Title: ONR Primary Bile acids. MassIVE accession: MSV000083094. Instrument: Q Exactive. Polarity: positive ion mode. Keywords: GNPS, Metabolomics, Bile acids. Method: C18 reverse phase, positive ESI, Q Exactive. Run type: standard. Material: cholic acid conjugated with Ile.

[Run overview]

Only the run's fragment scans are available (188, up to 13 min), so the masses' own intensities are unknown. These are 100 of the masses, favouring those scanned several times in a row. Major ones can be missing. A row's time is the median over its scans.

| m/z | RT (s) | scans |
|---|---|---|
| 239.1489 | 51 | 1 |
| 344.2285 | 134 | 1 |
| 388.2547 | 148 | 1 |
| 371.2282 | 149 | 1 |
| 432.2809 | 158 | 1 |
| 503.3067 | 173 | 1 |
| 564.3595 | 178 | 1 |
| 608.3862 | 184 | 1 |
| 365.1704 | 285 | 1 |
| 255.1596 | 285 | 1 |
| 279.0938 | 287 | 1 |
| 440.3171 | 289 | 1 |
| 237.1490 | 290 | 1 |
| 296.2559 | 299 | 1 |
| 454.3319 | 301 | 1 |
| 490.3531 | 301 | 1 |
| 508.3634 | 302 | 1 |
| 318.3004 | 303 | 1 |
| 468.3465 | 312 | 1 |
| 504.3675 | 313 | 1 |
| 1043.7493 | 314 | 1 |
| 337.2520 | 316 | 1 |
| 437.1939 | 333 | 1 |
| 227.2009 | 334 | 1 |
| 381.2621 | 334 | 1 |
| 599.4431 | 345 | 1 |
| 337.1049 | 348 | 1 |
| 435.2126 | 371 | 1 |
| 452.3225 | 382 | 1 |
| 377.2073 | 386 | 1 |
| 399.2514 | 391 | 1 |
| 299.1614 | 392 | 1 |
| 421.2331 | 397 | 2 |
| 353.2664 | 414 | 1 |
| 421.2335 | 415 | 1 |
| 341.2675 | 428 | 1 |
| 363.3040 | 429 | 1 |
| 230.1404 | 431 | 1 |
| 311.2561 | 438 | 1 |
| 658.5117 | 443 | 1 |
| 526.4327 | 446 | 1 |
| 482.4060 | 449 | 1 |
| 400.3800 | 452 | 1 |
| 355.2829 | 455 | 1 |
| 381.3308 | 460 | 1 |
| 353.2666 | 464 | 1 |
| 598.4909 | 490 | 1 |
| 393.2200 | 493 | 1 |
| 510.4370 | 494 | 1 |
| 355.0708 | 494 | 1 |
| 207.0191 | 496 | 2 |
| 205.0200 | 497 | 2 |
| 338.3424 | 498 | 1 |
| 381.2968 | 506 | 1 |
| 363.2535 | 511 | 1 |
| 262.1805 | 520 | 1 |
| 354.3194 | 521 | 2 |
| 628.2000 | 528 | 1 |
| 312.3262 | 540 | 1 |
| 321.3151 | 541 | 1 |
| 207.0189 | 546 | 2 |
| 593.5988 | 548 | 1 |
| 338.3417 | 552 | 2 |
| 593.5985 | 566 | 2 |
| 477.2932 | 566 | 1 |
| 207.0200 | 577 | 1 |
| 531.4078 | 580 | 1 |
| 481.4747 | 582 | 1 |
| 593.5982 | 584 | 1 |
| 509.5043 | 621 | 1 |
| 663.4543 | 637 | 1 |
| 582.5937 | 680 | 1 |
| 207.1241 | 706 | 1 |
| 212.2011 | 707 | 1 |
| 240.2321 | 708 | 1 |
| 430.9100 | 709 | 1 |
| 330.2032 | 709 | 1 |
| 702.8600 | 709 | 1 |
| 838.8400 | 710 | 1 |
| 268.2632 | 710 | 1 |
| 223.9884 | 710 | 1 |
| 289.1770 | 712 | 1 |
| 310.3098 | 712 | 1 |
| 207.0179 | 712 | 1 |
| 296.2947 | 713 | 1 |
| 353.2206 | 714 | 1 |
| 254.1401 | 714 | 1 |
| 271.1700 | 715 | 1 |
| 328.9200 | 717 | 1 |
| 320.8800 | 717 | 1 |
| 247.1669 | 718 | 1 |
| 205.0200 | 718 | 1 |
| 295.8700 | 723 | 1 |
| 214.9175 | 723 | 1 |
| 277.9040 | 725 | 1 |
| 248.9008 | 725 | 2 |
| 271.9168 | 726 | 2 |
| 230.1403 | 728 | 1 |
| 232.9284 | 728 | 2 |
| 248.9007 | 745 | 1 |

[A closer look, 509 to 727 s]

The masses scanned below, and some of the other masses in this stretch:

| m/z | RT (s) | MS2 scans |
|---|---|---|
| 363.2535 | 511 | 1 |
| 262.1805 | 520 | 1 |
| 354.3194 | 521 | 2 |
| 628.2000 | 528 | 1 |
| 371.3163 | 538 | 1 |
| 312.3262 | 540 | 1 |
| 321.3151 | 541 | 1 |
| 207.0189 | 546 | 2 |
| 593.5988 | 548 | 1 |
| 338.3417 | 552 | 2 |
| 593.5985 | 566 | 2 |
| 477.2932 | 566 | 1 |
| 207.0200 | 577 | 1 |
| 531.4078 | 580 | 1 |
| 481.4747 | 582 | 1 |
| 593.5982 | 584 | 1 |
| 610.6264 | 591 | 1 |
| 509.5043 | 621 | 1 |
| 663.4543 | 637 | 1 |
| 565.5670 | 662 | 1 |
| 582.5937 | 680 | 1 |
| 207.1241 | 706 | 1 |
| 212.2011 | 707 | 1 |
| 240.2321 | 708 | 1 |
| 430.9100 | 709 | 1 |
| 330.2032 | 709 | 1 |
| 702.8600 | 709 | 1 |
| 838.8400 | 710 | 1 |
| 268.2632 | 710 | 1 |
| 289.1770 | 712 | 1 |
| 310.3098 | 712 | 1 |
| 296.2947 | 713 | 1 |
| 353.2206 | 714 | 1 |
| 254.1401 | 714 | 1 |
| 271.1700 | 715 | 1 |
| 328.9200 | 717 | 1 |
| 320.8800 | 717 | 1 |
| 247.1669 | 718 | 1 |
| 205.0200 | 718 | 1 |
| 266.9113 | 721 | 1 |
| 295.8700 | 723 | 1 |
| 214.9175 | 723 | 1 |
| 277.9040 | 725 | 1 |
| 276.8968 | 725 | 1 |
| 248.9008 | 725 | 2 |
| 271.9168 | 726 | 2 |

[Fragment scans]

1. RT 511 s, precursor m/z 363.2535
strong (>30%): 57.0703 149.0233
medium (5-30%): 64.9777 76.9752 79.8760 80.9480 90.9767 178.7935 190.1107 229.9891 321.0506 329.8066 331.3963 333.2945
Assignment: Ion formula C22H35O4+; adduct and structure open. This scan alone may not settle the call. Confidence 0.94.
Assigned peaks: 149.0233 = C8H5O3+; 57.0703 = C4H9+
Chance of each structure for C22H34O4 [M+H]+: 0.16 Diisoheptyl phthalate, CC(C)CCCCOC(=O)c1ccccc1C(=O)OCCCCC(C)C; 0.10 Diheptyl phthalate, CCCCCCCOC(=O)c1ccccc1C(=O)OCCCCCCC; 0.74 other

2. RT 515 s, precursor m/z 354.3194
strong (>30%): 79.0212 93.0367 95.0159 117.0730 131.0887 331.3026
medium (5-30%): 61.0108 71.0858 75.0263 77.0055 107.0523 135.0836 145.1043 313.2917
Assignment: Small ions: 71.0858 C5H11+.

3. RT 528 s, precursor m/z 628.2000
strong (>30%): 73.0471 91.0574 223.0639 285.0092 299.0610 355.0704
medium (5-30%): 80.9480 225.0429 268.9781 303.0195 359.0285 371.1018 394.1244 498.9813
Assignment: Likely siloxane background ion. Confidence 0.95.

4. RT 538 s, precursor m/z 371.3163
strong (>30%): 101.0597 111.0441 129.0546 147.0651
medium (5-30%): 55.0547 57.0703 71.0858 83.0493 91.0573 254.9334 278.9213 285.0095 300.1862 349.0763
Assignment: Formula C22H42O4, ion [M+H]+. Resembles Di(2-ethylhexyl) adipate (CCCCC(CC)COC(=O)CCCCC(=O)OCC(CC)CCCC) but not peak for peak; possibly an isomer. Belongs to Fatty Acyls.
Assigned peaks: 147.0651 = C6H11O4+; 129.0546 = C6H9O3+; 111.0441 = C6H7O2+; 101.0597 = C5H9O2+; 83.0493 = C5H7O+; 71.0858 = C5H11+; 57.0703 = C4H9+; 55.0547 = C4H7+

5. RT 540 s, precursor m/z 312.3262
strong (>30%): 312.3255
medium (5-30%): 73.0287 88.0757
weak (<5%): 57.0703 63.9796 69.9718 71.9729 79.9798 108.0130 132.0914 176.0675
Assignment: Likely formula C20H41NO ([M+H]+, ion C20H42NO+).

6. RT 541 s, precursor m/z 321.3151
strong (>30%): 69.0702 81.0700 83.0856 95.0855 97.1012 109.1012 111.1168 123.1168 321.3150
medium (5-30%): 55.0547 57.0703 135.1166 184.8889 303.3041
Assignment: Ion formula C22H41O+; adduct and structure open. Confidence 1.00.
Assigned peaks: 321.3150 = precursor; 303.3041 = C22H39+ (loss of H2O); 135.1166 = C10H15+ (loss of C12H26O); 123.1168 = C9H15+ (loss of C13H26O); 111.1168 = C8H15+; 109.1012 = C8H13+; 97.1012 = C7H13+; 95.0855 = C7H11+; 83.0856 = C6H11+; 81.0700 = C6H9+; 69.0702 = C5H9+; 57.0703 = C4H9+; 55.0547 = C4H7+

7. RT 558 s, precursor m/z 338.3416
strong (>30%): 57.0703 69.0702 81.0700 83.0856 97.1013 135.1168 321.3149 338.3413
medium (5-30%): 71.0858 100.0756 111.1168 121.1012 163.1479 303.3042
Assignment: Tentative: FA 22:1 amide (C22H43NO, [M+H]+). Double-bond position and branching are not determined. (fatty acid amide).
Assigned peaks: 338.3413 = precursor; 321.3149 = C22H41O+ (loss of NH3); 303.3042 = C22H39+ (loss of H2O + NH3); 163.1479 = C12H19+; 135.1168 = C10H15+; 121.1012 = C9H13+; 111.1168 = C8H15+; 100.0756 = C5H10NO+; 97.1013 = C7H13+; 83.0856 = C6H11+; 81.0700 = C6H9+; 71.0858 = C5H11+; 69.0702 = C5H9+; 57.0703 = C4H9+

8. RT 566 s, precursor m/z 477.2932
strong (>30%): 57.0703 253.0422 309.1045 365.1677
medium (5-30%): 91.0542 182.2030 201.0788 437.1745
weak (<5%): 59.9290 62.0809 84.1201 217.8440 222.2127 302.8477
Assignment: Ion formula probably C28H43FO3P+. Confidence 0.62.
Assigned peaks: 365.1677 = C20H27FO3P+ (loss of C8H16); 309.1045 = C16H19FO3P+ (loss of C12H24); 57.0703 = C4H9+
Chance of each structure for C28H42FO3P [M+H]+: 0.49 CC(C)(C)c1ccc(OP(=O)(F)Oc2ccc(C(C)(C)C)cc2C(C)(C)C)c(C(C)(C)C)c1; 0.51 other

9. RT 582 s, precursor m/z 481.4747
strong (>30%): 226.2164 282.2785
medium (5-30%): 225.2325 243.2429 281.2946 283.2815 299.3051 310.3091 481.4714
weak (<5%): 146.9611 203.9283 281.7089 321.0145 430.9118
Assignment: Likely formula C30H60N2O2 ([M+H]+, ion C30H61N2O2+). Confidence 0.94.
Assigned peaks: 481.4714 = precursor; 310.3091 = C20H40NO+ (loss of C10H21NO); 299.3051 = C18H39N2O+ (loss of C12H22O); 282.2785 = C18H36NO+ (loss of C12H25NO); 281.2946 = C18H37N2+; 243.2429 = C14H31N2O+; 226.2164 = C14H28NO+; 225.2325 = C14H29N2+
Chance of each structure for C30H60N2O2 [M+H]+: 0.18 CCCCCCCCCCCCCCCC(=O)NCCNC(=O)CCCCCCCCCCC (in silico); 0.82 other

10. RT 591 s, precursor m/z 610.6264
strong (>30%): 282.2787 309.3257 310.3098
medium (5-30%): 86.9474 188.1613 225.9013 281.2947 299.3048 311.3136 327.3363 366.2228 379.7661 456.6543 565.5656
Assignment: Ion formula probably C38H80N3O2+. Another ion of the same compound would help confirm this. Confidence 0.65.
Assigned peaks: 565.5656 = C36H73N2O2+ (loss of C2H7N); 327.3363 = C20H43N2O+; 310.3098 = C20H40NO+; 309.3257 = C20H41N2+; 299.3048 = C18H39N2O+; 282.2787 = C18H36NO+; 281.2947 = C18H37N2+

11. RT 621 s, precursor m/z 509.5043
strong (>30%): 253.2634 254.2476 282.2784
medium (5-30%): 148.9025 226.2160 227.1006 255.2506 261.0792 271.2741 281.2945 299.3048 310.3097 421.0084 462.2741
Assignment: Likely formula C32H64N2O2 ([M+H]+, ion C32H65N2O2+). Confidence 0.92. Class: Fatty Acyls.
Assigned peaks: 310.3097 = C20H40NO+ (loss of C12H25NO); 299.3048 = C18H39N2O+; 282.2784 = C18H36NO+; 281.2945 = C18H37N2+; 271.2741 = C16H35N2O+; 254.2476 = C16H32NO+; 253.2634 = C16H33N2+; 226.2160 = C14H28NO+
Chance of each structure for C32H64N2O2 [M+H]+: 0.50 N-[2-(tetradecanoylamino)ethyl]hexadecanamide, CCCCCCCCCCCCCCCC(=O)NCCNC(=O)CCCCCCCCCCCCC; 0.50 other

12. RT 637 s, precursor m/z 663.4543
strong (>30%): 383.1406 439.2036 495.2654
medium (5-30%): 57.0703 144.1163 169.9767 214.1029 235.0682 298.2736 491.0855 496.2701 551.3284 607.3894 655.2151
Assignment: Likely formula C42H63O4P ([M+H]+, ion C42H64O4P+). Confidence 0.78. Class: Organic phosphoric acids and derivatives.
Assigned peaks: 607.3894 = C38H56O4P+ (loss of C4H8); 551.3284 = C34H48O4P+ (loss of C8H16); 495.2654 = C30H40O4P+ (loss of C12H24); 439.2036 = C26H32O4P+; 383.1406 = C22H24O4P+; 57.0703 = C4H9+
Chance of each structure for C42H63O4P [M+H]+: 0.17 Tris(2,4-di-tert-butylphenyl)phosphate, CC(C)(C)c1ccc(OP(=O)(Oc2ccc(C(C)(C)C)cc2C(C)(C)C)Oc2ccc(C(C)(C)C)cc2C(C)(C)C)c(C(C)(C)C)c1; 0.07 tris(2,3-ditert-butylphenyl) phosphate, CC(C)(C)c1cccc(OP(=O)(Oc2cccc(C(C)(C)C)c2C(C)(C)C)Oc2cccc(C(C)(C)C)c2C(C)(C)C)c1C(C)(C)C; 0.07 tris(2,6-ditert-butylphenyl) phosphate, CC(C)(C)c1cccc(C(C)(C)C)c1OP(=O)(Oc1c(C(C)(C)C)cccc1C(C)(C)C)Oc1c(C(C)(C)C)cccc1C(C)(C)C; 0.05 tris(2,5-ditert-butylphenyl) phosphate, CC(C)(C)c1ccc(C(C)(C)C)c(OP(=O)(Oc2cc(C(C)(C)C)ccc2C(C)(C)C)Oc2cc(C(C)(C)C)ccc2C(C)(C)C)c1; 0.64 other

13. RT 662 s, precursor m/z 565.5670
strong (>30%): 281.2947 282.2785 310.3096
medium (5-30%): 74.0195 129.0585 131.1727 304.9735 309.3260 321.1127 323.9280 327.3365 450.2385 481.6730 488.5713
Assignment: Tentatively N-[2-(hexadecanoylamino)ethyl]octadecanamide, CCCCCCCCCCCCCCCCCC(=O)NCCNC(=O)CCCCCCCCCCCCCCC or a related isomer (C36H72N2O2, [M+H]+). This scan alone may not settle the call. Confidence 0.69.
Assigned peaks: 327.3365 = C20H43N2O+; 310.3096 = C20H40NO+; 309.3260 = C20H41N2+; 282.2785 = C18H36NO+; 281.2947 = C18H37N2+

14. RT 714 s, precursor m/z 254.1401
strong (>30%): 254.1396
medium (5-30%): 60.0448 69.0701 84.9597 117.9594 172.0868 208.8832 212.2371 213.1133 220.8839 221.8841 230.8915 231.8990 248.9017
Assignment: Ion formula probably C14H16N5+. Another ion of the same compound would help confirm this.

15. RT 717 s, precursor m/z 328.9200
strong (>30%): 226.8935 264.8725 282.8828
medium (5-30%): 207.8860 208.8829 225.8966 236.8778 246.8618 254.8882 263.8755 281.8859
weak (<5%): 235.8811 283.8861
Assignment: Likely inorganic or metal-containing ion. Confidence 0.80.

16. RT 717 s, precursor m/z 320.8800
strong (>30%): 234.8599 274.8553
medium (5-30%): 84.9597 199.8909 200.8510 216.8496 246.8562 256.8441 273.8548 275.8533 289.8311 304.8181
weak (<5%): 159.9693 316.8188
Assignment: Likely inorganic or metal-containing ion. Confidence 0.80.

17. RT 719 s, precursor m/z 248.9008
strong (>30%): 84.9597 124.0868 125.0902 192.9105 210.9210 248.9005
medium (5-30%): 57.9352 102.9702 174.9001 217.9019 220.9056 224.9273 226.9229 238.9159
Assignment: Likely inorganic or metal-containing ion. Confidence 0.80.

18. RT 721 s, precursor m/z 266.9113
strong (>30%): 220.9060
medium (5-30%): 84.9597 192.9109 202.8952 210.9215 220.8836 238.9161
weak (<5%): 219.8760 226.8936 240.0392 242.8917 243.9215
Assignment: Ion formula probably C4H5BrNaO7+. This scan alone may not settle the call. Confidence 0.78.
Assigned peaks: 238.9161 = C3H5BrNaO6+ (loss of CO); 220.9060 = C3H3BrNaO5+ (loss of CH2O2); 210.9215 = C2H5BrNaO5+ (loss of C2O2); 202.8952 = C3HBrNaO4+ (loss of CH2O2 + H2O); 192.9109 = C2H3BrNaO4+ (loss of C2H2O3)

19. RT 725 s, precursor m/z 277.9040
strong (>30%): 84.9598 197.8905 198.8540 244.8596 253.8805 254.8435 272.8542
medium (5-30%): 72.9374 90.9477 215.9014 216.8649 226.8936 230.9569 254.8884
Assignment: Likely inorganic or metal-containing ion. Confidence 0.80.

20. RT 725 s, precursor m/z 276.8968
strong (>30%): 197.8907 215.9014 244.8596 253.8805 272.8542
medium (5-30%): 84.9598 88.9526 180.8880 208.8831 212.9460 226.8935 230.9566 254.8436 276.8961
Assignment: Likely inorganic or metal-containing ion. This scan alone may not settle the call. Confidence 0.78.

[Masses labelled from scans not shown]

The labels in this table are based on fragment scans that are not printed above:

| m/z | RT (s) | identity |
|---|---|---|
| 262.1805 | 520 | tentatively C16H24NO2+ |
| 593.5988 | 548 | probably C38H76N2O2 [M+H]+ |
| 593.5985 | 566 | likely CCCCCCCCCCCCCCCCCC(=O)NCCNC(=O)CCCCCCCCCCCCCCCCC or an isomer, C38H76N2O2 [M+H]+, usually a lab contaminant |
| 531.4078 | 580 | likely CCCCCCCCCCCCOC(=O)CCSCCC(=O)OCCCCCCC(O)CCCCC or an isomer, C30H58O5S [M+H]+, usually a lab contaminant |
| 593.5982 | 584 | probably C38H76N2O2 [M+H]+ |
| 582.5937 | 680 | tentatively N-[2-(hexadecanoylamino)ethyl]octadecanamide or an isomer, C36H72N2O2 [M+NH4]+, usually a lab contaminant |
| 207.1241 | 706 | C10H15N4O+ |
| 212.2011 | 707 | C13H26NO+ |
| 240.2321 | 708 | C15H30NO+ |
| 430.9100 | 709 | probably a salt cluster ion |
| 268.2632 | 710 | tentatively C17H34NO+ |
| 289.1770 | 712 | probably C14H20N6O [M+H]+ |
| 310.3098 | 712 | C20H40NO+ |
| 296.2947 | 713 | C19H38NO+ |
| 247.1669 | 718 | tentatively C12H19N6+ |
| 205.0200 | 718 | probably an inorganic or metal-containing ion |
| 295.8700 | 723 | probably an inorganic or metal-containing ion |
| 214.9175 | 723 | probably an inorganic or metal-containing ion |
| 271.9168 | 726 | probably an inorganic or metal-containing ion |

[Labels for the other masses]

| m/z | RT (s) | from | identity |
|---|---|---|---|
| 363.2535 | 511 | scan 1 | probably C22H35O4+ |
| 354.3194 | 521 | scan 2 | unassigned |
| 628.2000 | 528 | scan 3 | probably a siloxane background ion |
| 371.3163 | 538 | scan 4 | tentatively Di(2-ethylhexyl) adipate or an isomer, C22H42O4 [M+H]+, usually a lab contaminant |
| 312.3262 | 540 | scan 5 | probably C20H41NO [M+H]+ |
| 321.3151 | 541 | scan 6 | C22H41O+ |
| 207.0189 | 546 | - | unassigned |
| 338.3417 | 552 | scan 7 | tentatively FA 22:1 amide or an isomer, C22H43NO [M+H]+, usually a lab contaminant |
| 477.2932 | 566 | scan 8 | tentatively C28H43FO3P+ |
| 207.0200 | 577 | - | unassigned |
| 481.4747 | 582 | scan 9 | probably C30H60N2O2 [M+H]+ |
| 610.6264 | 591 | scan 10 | tentatively C38H80N3O2+ |
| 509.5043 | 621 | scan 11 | probably C32H64N2O2 [M+H]+ |
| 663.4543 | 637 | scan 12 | probably C42H63O4P [M+H]+ |
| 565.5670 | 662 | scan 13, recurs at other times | tentatively N-[2-(hexadecanoylamino)ethyl]octadecanamide or an isomer, C36H72N2O2 [M+H]+, usually a lab contaminant (perhaps background, or a peak's tail) |
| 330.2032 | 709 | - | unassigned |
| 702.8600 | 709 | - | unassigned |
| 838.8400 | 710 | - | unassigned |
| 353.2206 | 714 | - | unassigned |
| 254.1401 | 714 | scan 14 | tentatively C14H16N5+ |
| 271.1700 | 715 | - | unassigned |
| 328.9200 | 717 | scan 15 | probably an inorganic or metal-containing ion |
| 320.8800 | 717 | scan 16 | probably an inorganic or metal-containing ion |
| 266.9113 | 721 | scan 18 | tentatively C4H5BrNaO7+ |
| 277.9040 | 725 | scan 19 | probably an inorganic or metal-containing ion |
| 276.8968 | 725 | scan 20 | probably an inorganic or metal-containing ion |
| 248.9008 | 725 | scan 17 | probably an inorganic or metal-containing ion |